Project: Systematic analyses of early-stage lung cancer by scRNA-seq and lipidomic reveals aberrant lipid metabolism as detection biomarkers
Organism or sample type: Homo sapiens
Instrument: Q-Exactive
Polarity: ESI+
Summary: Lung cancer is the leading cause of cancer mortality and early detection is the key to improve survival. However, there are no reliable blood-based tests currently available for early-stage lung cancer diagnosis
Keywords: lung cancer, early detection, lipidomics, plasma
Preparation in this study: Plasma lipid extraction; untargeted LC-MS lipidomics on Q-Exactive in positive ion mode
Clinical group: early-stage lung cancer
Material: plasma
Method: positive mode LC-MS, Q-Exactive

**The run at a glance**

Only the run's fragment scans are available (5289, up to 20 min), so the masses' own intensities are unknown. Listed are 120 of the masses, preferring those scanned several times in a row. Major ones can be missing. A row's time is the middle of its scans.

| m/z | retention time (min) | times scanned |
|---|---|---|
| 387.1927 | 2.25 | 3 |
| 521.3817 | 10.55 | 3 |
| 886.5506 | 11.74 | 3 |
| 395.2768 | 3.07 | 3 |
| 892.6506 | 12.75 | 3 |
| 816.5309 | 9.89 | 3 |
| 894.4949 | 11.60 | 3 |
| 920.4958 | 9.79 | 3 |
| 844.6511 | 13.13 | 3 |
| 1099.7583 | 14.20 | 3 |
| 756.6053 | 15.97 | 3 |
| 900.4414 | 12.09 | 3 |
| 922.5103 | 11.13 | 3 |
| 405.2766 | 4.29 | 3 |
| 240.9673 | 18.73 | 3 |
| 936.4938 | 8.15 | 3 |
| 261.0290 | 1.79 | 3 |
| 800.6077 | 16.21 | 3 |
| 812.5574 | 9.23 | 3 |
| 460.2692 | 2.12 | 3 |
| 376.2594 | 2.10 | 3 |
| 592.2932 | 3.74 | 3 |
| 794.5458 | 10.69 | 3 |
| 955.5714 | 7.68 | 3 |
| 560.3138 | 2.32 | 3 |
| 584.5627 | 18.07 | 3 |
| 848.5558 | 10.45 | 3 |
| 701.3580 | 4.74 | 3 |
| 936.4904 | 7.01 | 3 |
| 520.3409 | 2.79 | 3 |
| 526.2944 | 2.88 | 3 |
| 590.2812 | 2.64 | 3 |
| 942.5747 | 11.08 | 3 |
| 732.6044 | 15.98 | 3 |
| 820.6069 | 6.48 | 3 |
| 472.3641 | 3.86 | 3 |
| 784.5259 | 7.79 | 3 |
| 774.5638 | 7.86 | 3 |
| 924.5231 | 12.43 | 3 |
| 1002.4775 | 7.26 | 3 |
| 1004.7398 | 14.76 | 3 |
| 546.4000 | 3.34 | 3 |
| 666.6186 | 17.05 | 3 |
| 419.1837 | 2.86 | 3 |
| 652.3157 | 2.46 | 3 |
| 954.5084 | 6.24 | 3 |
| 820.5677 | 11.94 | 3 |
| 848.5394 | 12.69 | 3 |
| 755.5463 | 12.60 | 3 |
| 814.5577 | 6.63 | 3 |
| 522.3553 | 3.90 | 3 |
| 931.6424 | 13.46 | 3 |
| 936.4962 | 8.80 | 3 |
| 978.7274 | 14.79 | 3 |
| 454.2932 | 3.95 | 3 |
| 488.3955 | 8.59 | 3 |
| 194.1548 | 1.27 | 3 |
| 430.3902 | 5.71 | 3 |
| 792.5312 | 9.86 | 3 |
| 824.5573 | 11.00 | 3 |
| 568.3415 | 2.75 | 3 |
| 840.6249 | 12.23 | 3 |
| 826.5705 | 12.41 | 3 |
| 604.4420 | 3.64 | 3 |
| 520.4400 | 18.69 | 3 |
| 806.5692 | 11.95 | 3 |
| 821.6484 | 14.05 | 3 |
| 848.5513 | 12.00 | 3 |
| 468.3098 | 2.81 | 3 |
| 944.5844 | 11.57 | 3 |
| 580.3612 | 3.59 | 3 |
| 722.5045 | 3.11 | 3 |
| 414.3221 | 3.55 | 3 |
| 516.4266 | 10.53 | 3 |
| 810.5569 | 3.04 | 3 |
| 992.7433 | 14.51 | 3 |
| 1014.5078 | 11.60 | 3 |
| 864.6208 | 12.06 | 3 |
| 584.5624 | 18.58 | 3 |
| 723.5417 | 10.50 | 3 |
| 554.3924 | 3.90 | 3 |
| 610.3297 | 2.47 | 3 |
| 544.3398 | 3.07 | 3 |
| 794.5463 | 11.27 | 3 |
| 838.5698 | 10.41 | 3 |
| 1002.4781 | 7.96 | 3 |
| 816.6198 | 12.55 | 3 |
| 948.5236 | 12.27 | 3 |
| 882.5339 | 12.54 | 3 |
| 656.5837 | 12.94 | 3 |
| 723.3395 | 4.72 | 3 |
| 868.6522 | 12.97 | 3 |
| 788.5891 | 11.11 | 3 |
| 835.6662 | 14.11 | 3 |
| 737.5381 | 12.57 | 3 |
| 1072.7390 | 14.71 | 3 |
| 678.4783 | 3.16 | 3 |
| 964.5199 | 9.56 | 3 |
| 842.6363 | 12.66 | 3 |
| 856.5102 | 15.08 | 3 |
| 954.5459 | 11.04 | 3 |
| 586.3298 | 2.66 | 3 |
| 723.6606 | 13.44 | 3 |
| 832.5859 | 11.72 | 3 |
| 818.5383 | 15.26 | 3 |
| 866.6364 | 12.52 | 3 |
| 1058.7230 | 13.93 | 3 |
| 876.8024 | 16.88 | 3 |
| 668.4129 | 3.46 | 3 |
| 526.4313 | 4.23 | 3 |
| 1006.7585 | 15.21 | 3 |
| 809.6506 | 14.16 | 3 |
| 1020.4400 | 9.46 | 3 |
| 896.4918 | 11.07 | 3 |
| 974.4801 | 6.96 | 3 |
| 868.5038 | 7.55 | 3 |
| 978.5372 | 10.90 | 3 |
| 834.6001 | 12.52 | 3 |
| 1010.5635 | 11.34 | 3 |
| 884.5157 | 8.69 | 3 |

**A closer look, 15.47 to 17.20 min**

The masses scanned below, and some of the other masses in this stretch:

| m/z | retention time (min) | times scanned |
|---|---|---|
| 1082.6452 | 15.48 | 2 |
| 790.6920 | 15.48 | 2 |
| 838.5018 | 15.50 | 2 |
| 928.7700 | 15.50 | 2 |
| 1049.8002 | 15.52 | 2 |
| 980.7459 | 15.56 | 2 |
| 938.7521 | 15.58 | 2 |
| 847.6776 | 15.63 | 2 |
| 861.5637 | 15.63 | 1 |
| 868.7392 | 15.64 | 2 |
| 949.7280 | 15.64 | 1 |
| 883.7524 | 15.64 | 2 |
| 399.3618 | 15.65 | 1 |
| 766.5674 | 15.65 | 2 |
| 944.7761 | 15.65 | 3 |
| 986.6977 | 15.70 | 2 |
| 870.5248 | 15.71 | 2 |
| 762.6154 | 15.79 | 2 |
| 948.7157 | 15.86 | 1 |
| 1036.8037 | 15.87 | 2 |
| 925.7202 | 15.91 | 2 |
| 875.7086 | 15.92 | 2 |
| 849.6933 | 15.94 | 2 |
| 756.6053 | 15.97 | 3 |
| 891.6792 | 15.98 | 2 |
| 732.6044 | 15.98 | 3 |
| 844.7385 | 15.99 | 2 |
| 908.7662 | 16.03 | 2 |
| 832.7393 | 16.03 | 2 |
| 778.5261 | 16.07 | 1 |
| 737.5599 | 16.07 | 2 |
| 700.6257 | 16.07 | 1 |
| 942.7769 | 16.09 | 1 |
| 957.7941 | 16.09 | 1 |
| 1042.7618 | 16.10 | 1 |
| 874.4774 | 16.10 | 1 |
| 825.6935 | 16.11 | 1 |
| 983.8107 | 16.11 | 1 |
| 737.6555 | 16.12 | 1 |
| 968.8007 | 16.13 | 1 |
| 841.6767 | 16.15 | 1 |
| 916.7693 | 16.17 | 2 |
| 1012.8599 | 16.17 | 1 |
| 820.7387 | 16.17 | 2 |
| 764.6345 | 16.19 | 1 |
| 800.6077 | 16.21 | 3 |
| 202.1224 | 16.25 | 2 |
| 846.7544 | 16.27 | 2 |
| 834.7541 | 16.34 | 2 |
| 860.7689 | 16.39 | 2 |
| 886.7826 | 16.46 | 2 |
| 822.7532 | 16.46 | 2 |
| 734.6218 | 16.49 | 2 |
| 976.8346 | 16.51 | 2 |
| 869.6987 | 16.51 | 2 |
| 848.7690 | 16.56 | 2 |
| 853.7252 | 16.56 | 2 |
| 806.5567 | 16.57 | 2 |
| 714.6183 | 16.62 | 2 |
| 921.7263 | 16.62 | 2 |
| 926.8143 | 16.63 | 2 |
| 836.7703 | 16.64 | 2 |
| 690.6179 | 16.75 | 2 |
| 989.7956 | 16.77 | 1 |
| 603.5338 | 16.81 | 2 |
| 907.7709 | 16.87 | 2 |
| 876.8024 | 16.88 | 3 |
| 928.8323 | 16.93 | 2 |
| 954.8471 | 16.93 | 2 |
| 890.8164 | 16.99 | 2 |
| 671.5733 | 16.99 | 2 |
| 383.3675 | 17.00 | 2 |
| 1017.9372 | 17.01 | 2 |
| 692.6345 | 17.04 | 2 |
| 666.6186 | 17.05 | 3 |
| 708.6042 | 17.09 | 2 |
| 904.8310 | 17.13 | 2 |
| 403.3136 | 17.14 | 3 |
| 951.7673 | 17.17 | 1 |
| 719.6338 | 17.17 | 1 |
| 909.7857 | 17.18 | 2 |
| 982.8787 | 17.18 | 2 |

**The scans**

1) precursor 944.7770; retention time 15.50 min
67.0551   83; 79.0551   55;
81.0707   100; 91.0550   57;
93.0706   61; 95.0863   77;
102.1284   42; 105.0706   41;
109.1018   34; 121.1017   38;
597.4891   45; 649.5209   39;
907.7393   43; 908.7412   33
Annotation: Composition C61H102NO6+; not identified further. (p = 1.00). Class: Glycerolipids.
Peak assignments: 649.5209: C43H69O4+; 597.4891: C39H65O4+; 121.1017: C9H13+; 109.1018: C8H13+; 105.0706: C8H9+; 95.0863: C7H11+; 93.0706: C7H9+; 91.0550: C7H7+; 81.0707: C6H9+; 79.0551: C6H7+; 67.0551: C5H7+

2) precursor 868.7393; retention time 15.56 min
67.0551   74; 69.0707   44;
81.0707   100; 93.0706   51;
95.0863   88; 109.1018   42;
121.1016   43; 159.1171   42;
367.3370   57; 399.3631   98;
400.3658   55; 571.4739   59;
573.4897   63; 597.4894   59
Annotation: Composition C55H98NO6+; not identified further. (p = 0.99). Class: Glycerolipids.
Peak assignments: 597.4894: C39H65O4+; 573.4897: C37H65O4+; 571.4739: C37H63O4+; 399.3631: C28H47O+; 367.3370: C27H43+; 159.1171: C12H15+; 121.1016: C9H13+; 109.1018: C8H13+; 95.0863: C7H11+; 93.0706: C7H9+; 81.0707: C6H9+; 69.0707: C5H9+; 67.0551: C5H7+

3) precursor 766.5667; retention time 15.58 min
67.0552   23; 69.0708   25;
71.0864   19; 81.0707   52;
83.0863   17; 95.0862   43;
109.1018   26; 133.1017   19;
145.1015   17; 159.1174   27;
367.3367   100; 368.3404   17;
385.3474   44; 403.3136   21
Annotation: Low-mass fragments fit 159.1174 C12H15+, 145.1015 C11H13+, 133.1017 C10H13+, 109.1018 C8H13+, 95.0862 C7H11+, 83.0863 C6H11+, 81.0707 C6H9+, 71.0864 C5H11+, 69.0708 C5H9+, 67.0552 C5H7+.

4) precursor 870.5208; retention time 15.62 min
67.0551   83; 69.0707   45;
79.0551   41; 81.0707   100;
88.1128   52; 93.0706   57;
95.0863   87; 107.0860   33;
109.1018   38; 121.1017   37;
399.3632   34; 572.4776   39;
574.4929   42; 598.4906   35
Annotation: Low-mass fragments fit 121.1017 C9H13+, 109.1018 C8H13+, 107.0860 C8H11+, 95.0863 C7H11+, 93.0706 C7H9+, 88.1128 C5H14N+, 81.0707 C6H9+, 79.0551 C6H7+, 69.0707 C5H9+, 67.0551 C5H7+.

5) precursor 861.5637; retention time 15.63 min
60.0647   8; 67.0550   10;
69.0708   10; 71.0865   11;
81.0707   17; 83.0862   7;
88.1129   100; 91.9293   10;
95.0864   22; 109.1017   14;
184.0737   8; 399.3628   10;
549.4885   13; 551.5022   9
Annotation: Low-mass fragments fit 109.1017 C8H13+, 95.0864 C7H11+, 88.1129 C5H14N+, 83.0862 C6H11+, 81.0707 C6H9+, 71.0865 C5H11+, 69.0708 C5H9+, 67.0550 C5H7+.

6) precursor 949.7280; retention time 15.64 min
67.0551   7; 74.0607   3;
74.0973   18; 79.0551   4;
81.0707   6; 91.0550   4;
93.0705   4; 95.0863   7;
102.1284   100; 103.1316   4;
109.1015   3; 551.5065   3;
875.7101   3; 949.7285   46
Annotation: Ion formula probably C61H98NaO6+. This scan alone may not settle the call. Much of the strong signal is not assigned to this ion.

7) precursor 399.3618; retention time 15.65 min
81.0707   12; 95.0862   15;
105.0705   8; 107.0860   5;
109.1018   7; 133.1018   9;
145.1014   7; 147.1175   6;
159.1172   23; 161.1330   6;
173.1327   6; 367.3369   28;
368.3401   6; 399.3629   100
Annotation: Composition C28H47O+; not identified further. (p = 0.99). Class: Steroids and steroid derivatives.
Peak assignments: 399.3629: precursor; 367.3369: C27H43+ (CH4O lost); 173.1327: C13H17+; 161.1330: C12H17+; 159.1172: C12H15+; 147.1175: C11H15+; 145.1014: C11H13+; 133.1018: C10H13+; 109.1018: C8H13+; 107.0860: C8H11+; 105.0705: C8H9+; 95.0862: C7H11+; 81.0707: C6H9+
Chance of each structure for C28H46O [M+H]+: COC1CCC2(C)C(=CC=C3C2CCC2(C)C3CCC2C(C)CCCC(C)C)C1: 25%; C=C1CCC(OC)CC1=CC=C1CCCC2(C)C1CCC2C(C)CCCC(C)C: 6%; COC1CC2C3CCC(C(C)CC=CC(C)C)C3(C)CCC2C2(C)CCC3CC312: 4%; none of these: 65%

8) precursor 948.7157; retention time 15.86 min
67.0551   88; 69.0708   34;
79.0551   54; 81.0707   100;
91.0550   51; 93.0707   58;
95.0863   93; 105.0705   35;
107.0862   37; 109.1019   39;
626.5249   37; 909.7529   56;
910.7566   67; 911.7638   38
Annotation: Low-mass fragments fit 109.1019 C8H13+, 107.0862 C8H11+, 105.0705 C8H9+, 95.0863 C7H11+, 93.0707 C7H9+, 91.0550 C7H7+, 81.0707 C6H9+, 79.0551 C6H7+, 69.0708 C5H9+, 67.0551 C5H7+. Often a marker: 91.0550 (benzyl or tropylium); isomers are possible.

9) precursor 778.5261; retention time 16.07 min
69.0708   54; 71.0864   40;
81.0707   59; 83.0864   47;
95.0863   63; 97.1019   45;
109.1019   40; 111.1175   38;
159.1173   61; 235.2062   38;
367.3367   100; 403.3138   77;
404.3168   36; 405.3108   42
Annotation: Low-mass fragments fit 159.1173 C12H15+, 111.1175 C8H15+, 109.1019 C8H13+, 97.1019 C7H13+, 95.0863 C7H11+, 83.0864 C6H11+, 81.0707 C6H9+, 71.0864 C5H11+, 69.0708 C5H9+.

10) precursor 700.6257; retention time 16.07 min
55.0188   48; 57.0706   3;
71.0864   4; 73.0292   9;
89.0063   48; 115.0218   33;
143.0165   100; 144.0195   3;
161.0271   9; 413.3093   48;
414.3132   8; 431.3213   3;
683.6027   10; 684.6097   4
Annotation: Ion formula probably C42H86NO4S+. (p = 0.58).
Peak assignments: 683.6027: C42H83O4S+ (NH3 lost); 161.0271: C6H9O3S+; 143.0165: C6H7O2S+; 115.0218: C5H7OS+; 89.0063: C3H5OS+; 73.0292: C3H5O2+; 55.0188: C3H3O+
Chance of each structure for C42H82O4S [M+NH4]+: CC(C)CCCCCCCCCCCCCCCOC(=O)CCSCCC(=O)OCCCCCCCCCCCCCCCC(C)C: 20%; octadecyl 3-(3-octadecoxy-3-oxopropyl)sulfanylpropanoate, CCCCCCCCCCCCCCCCCCOC(=O)CCSCCC(=O)OCCCCCCCCCCCCCCCCCC: 11%; CCCCCCCCC(CCCCCCCC)COC(=O)CCSCCC(=O)OCC(CCCCCCCC)CCCCCCCC: 7%; none of these: 62%

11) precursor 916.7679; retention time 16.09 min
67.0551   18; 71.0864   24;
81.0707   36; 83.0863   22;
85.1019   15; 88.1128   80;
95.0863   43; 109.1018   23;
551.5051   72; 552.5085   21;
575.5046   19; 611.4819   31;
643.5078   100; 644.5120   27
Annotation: Low-mass fragments fit 109.1018 C8H13+, 95.0863 C7H11+, 88.1128 C5H14N+, 85.1019 C6H13+, 83.0863 C6H11+, 81.0707 C6H9+, 71.0864 C5H11+, 67.0551 C5H7+.

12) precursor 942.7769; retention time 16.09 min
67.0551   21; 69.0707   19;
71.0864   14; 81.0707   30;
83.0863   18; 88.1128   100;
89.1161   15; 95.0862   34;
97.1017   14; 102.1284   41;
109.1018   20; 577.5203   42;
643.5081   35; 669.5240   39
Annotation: Low-mass fragments fit 109.1018 C8H13+, 102.1284 C6H16N+, 97.1017 C7H13+, 95.0862 C7H11+, 88.1128 C5H14N+, 83.0863 C6H11+, 81.0707 C6H9+, 71.0864 C5H11+, 69.0707 C5H9+, 67.0551 C5H7+.

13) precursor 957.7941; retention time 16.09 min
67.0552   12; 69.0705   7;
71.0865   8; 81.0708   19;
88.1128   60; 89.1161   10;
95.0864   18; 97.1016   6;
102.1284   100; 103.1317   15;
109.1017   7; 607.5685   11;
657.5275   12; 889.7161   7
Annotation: Ion formula probably C61H106NaO6+. Another ion of the same compound would help confirm this. Much of the strong signal is not assigned to this ion.

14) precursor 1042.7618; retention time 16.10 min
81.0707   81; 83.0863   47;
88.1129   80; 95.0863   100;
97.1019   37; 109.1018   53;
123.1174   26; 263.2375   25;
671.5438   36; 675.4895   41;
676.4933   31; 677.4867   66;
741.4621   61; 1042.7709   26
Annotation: Low-mass fragments fit 123.1174 C9H15+, 109.1018 C8H13+, 97.1019 C7H13+, 95.0863 C7H11+, 88.1129 C5H14N+, 83.0863 C6H11+, 81.0707 C6H9+.

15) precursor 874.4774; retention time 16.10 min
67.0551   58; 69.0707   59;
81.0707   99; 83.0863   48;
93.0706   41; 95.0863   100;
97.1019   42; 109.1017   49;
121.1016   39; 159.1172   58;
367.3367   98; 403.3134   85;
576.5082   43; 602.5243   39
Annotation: Low-mass fragments fit 159.1172 C12H15+, 121.1016 C9H13+, 109.1017 C8H13+, 97.1019 C7H13+, 95.0863 C7H11+, 93.0706 C7H9+, 83.0863 C6H11+, 81.0707 C6H9+, 69.0707 C5H9+, 67.0551 C5H7+.

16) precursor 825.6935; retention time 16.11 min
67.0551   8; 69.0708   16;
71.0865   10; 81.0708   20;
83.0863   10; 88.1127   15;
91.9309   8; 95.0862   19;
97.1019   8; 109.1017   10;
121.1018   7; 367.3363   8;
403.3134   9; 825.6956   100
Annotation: Ion formula probably C51H94NaO6+. (p = 0.50).
Peak assignments: 825.6956: precursor; 121.1018: C9H13+; 109.1017: C8H13+; 97.1019: C7H13+; 95.0862: C7H11+; 83.0863: C6H11+; 81.0708: C6H9+; 71.0865: C5H11+; 69.0708: C5H9+; 67.0551: C5H7+

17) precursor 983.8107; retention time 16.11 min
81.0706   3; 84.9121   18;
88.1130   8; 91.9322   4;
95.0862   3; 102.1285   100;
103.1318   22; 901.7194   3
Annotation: Low-mass fragments fit 102.1285 C6H16N+, 88.1130 C5H14N+.

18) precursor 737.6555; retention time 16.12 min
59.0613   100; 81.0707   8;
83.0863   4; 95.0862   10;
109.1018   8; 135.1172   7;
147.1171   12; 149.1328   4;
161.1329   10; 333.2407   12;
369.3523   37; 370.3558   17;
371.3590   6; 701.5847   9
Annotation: Low-mass fragments fit 161.1329 C12H17+, 147.1171 C11H15+, 135.1172 C10H15+, 109.1018 C8H13+, 95.0862 C7H11+, 81.0707 C6H9+, 59.0613 C2H7N2+.

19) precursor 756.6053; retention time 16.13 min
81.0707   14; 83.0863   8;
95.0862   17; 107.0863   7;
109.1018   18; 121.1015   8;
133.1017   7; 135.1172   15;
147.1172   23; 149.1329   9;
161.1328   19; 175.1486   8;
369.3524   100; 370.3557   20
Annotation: Low-mass fragments fit 161.1328 C12H17+, 149.1329 C11H17+, 147.1172 C11H15+, 135.1172 C10H15+, 133.1017 C10H13+, 121.1015 C9H13+, 109.1018 C8H13+, 107.0863 C8H11+, 95.0862 C7H11+, 83.0863 C6H11+, 81.0707 C6H9+.

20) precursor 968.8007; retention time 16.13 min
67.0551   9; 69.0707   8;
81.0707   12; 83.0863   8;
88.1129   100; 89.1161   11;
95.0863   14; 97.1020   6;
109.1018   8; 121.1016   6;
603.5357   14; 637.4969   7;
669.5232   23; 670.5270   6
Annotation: Low-mass fragments fit 121.1016 C9H13+, 109.1018 C8H13+, 97.1020 C7H13+, 95.0863 C7H11+, 88.1129 C5H14N+, 83.0863 C6H11+, 81.0707 C6H9+, 69.0707 C5H9+, 67.0551 C5H7+.

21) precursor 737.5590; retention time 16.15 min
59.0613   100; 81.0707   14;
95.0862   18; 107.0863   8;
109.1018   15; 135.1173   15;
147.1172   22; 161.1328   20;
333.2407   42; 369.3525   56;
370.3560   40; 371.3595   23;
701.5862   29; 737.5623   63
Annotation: Precursor loses HCl to 701.5862. Low-mass fragments fit 161.1328 C12H17+, 147.1172 C11H15+, 135.1173 C10H15+, 109.1018 C8H13+, 107.0863 C8H11+, 95.0862 C7H11+, 81.0707 C6H9+, 59.0613 C2H7N2+.

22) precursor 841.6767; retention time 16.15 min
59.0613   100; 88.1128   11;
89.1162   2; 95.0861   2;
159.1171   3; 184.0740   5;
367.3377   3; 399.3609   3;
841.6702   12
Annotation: Low-mass fragments fit 88.1128 C5H14N+, 59.0613 C2H7N2+.

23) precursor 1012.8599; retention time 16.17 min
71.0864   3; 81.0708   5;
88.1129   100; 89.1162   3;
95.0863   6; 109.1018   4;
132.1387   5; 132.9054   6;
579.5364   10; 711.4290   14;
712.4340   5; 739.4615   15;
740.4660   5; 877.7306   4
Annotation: Low-mass fragments fit 132.1387 C7H18NO+, 95.0863 C7H11+, 88.1129 C5H14N+, 81.0708 C6H9+.

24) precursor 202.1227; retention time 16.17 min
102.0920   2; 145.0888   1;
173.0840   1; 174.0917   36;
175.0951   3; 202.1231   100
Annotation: Tentatively 6-ethoxy-2,4-dimethylquinoline, CCOc1ccc2nc(C)cc(C)c2c1 (C13H15NO, [M+H]+). (p = 0.66).
Peak assignments: 202.1231: precursor; 174.0917: C11H12NO+ (C2H4 lost); 102.0920: C5H12NO+ (C8H4 lost)
Chance of each structure for C13H15NO [M+H]+: 6-ethoxy-2,4-dimethylquinoline, CCOc1ccc2nc(C)cc(C)c2c1: 66%; none of these: 34%

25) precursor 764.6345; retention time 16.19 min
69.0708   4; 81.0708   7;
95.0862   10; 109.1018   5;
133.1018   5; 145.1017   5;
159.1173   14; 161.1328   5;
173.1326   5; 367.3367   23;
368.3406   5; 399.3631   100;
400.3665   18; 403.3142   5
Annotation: Low-mass fragments fit 159.1173 C12H15+, 109.1018 C8H13+, 95.0862 C7H11+, 81.0708 C6H9+.

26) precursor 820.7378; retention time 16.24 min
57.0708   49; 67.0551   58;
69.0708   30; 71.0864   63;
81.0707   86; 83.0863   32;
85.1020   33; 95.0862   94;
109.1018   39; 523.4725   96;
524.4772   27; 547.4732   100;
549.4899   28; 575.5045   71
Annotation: Lipid: TG 48:2 (C51H94O6, [M+NH4]+).
Peak assignments: 575.5045: C37H67O4+; 549.4899: C35H65O4+; 547.4732: C35H63O4+; 523.4725: C33H63O4+; 109.1018: C8H13+; 95.0862: C7H11+; 85.1020: C6H13+; 83.0863: C6H11+; 81.0707: C6H9+; 71.0864: C5H11+; 69.0708: C5H9+; 67.0551: C5H7+; 57.0708: C4H9+

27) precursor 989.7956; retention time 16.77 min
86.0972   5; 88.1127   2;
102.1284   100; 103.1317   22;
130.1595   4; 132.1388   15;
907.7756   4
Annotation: Low-mass fragments fit 132.1388 C7H18NO+, 102.1284 C6H16N+, 86.0972 C5H12N+.

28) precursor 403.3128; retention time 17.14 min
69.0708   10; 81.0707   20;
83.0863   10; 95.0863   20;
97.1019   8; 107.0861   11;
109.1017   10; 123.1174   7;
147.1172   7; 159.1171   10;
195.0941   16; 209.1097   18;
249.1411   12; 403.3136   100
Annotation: Candidate ion formulas, none certain: C28H39N2+, score 0.09. Low-mass fragments fit 159.1171 C12H15+, 147.1172 C11H15+, 123.1174 C9H15+, 109.1017 C8H13+, 107.0861 C8H11+, 97.1019 C7H13+, 95.0863 C7H11+, 83.0863 C6H11+, 81.0707 C6H9+, 69.0708 C5H9+.

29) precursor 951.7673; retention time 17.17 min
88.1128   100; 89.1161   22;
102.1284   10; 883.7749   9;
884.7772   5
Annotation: Low-mass fragments fit 102.1284 C6H16N+, 88.1128 C5H14N+.

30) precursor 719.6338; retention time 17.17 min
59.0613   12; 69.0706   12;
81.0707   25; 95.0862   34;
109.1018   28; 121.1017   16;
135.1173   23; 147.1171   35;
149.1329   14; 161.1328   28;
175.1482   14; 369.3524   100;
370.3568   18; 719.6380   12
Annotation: Tentatively CCCCCc1oc(CCCCCCCCCCC(=O)OC2CCC3(C)C(=CCC4C3CCC3(C)C(C(C)CCCC(C)C)CCC43)C2)c(C)c1C or a related isomer (C49H82O3, [M+H]+). (p = 0.52). Class: Steroids and steroid derivatives.
Peak assignments: 719.6380: precursor; 369.3524: C27H45+; 175.1482: C13H19+; 161.1328: C12H17+; 149.1329: C11H17+; 147.1171: C11H15+; 135.1173: C10H15+; 121.1017: C9H13+; 109.1018: C8H13+; 95.0862: C7H11+; 81.0707: C6H9+; 69.0706: C5H9+
Chance of each structure for C49H82O3 [M+H]+: CCCCCc1oc(CCCCCCCCCCC(=O)OC2CCC3(C)C(=CCC4C3CCC3(C)C(C(C)CCCC(C)C)CCC43)C2)c(C)c1C: 22%; CCCc1oc(CCCCCCCCCCCCC(=O)OC2CCC3(C)C(=CCC4C3CCC3(C)C(C(C)CCCC(C)C)CCC43)C2)c(C)c1C: 11%; none of these: 67%

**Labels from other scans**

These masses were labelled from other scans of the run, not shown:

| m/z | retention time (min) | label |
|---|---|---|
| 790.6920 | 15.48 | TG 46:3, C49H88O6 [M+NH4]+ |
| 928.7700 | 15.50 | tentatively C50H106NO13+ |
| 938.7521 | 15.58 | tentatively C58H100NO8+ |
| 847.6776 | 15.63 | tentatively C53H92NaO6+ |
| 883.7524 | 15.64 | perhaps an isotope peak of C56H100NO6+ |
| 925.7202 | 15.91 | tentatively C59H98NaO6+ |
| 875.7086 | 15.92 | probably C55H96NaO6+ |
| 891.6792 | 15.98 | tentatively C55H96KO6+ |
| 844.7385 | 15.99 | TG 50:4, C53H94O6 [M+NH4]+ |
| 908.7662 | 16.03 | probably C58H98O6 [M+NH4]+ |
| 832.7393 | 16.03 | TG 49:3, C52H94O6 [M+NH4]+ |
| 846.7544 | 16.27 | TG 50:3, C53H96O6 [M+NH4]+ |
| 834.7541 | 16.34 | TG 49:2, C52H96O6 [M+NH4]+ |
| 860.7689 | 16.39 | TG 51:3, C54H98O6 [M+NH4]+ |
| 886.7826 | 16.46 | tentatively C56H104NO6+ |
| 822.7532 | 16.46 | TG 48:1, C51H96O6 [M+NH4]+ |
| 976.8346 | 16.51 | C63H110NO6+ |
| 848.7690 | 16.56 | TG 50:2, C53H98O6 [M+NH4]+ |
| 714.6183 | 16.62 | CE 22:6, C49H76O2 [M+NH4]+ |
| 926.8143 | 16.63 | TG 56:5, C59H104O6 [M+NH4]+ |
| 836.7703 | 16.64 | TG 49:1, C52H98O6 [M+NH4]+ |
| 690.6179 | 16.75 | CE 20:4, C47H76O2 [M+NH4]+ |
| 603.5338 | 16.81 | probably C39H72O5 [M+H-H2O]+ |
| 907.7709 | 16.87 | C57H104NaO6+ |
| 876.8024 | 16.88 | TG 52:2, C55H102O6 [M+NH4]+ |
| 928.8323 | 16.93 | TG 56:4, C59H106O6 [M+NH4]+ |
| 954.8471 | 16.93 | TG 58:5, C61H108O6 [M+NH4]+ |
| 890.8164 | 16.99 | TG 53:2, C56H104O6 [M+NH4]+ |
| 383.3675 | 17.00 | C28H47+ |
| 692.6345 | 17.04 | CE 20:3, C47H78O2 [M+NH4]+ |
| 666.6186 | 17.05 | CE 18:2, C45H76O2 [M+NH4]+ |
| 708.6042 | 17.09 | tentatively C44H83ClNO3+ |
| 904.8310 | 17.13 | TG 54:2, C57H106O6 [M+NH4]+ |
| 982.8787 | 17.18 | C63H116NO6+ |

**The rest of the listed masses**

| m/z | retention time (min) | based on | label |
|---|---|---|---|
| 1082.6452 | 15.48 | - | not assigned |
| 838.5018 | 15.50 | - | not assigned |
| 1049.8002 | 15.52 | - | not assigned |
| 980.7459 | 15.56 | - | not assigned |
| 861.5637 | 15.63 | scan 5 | not assigned |
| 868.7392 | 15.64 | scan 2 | C55H98NO6+ |
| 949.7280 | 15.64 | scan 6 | tentatively C61H98NaO6+ (the spectrum may be mixed) |
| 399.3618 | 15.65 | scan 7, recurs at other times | C28H47O+ (perhaps background, or a peak's tail) |
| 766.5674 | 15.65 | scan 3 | not assigned |
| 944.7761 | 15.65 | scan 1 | C61H102NO6+ |
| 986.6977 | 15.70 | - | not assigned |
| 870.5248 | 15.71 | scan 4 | not assigned |
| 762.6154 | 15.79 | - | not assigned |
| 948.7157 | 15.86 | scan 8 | not assigned |
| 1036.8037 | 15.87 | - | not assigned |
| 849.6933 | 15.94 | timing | probably [M+Na]+ of the molecule that gives 844.7385 (TG 50:4) |
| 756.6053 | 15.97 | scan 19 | not assigned |
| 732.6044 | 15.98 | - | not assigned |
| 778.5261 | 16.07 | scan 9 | not assigned |
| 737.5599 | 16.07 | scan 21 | not assigned |
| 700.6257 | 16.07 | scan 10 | tentatively C42H86NO4S+ |
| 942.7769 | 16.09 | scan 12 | not assigned |
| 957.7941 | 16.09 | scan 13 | tentatively C61H106NaO6+ (the spectrum may be mixed) |
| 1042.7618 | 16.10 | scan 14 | not assigned |
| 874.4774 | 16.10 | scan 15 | not assigned |
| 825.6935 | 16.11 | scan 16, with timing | probably [M+Na]+ of the molecule that gives 820.7387 (TG 48:2) |
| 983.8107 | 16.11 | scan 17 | not assigned |
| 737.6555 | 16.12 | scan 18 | not assigned |
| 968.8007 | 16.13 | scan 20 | not assigned |
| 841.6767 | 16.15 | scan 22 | not assigned |
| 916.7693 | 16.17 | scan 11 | not assigned |
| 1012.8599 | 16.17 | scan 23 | not assigned |
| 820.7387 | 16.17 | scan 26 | TG 48:2, C51H94O6 [M+NH4]+ |
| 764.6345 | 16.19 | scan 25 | not assigned |
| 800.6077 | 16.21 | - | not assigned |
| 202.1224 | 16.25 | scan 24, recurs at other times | tentatively 6-ethoxy-2,4-dimethylquinoline, C13H15NO [M+H]+ (perhaps background, or a peak's tail) |
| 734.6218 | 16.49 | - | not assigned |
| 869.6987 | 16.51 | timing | probably [M+K]+ of the molecule that gives 848.7690 (TG 50:2) |
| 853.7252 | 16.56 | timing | probably [M+Na]+ of the molecule that gives 848.7690 (TG 50:2) |
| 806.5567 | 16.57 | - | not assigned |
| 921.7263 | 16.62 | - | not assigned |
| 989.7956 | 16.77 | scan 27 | not assigned |
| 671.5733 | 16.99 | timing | probably [M+Na]+ of the molecule that gives 666.6186 (CE 18:2) |
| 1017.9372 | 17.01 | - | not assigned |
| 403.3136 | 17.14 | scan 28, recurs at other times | not assigned (perhaps background, or a peak's tail) |
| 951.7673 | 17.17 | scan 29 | not assigned |
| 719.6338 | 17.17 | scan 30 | tentatively CCCCCc1oc(CCCCCCCCCCC(=O)OC2CCC3(C)C(=CCC4C3CCC3(C)C(C(C)CCCC(C)C)CCC43)C2)c(C)c1C or an isomer, C49H82O3 [M+H]+ |
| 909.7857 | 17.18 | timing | probably [M+Na]+ of the molecule that gives 904.8310 (TG 54:2) |

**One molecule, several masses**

- At 15.99 min, 2 masses probably come from one molecule, TG 50:4 (C53H94O6): 844.7385 [M+NH4]+ and 849.6933 [M+Na]+.
- At 16.17 min, 2 masses probably come from one molecule, TG 48:2 (C51H94O6): 820.7387 [M+NH4]+ and 825.6935 [M+Na]+.
- At 16.56 min, 3 masses probably come from one molecule, TG 50:2 (C53H98O6): 848.7690 [M+NH4]+, 853.7252 [M+Na]+ and 869.6987 [M+K]+.
- At 17.05 min, 2 masses probably come from one molecule, CE 18:2 (C45H76O2): 666.6186 [M+NH4]+ and 671.5733 [M+Na]+.
- At 17.13 min, 2 masses probably come from one molecule, TG 54:2 (C57H106O6): 904.8310 [M+NH4]+ and 909.7857 [M+Na]+.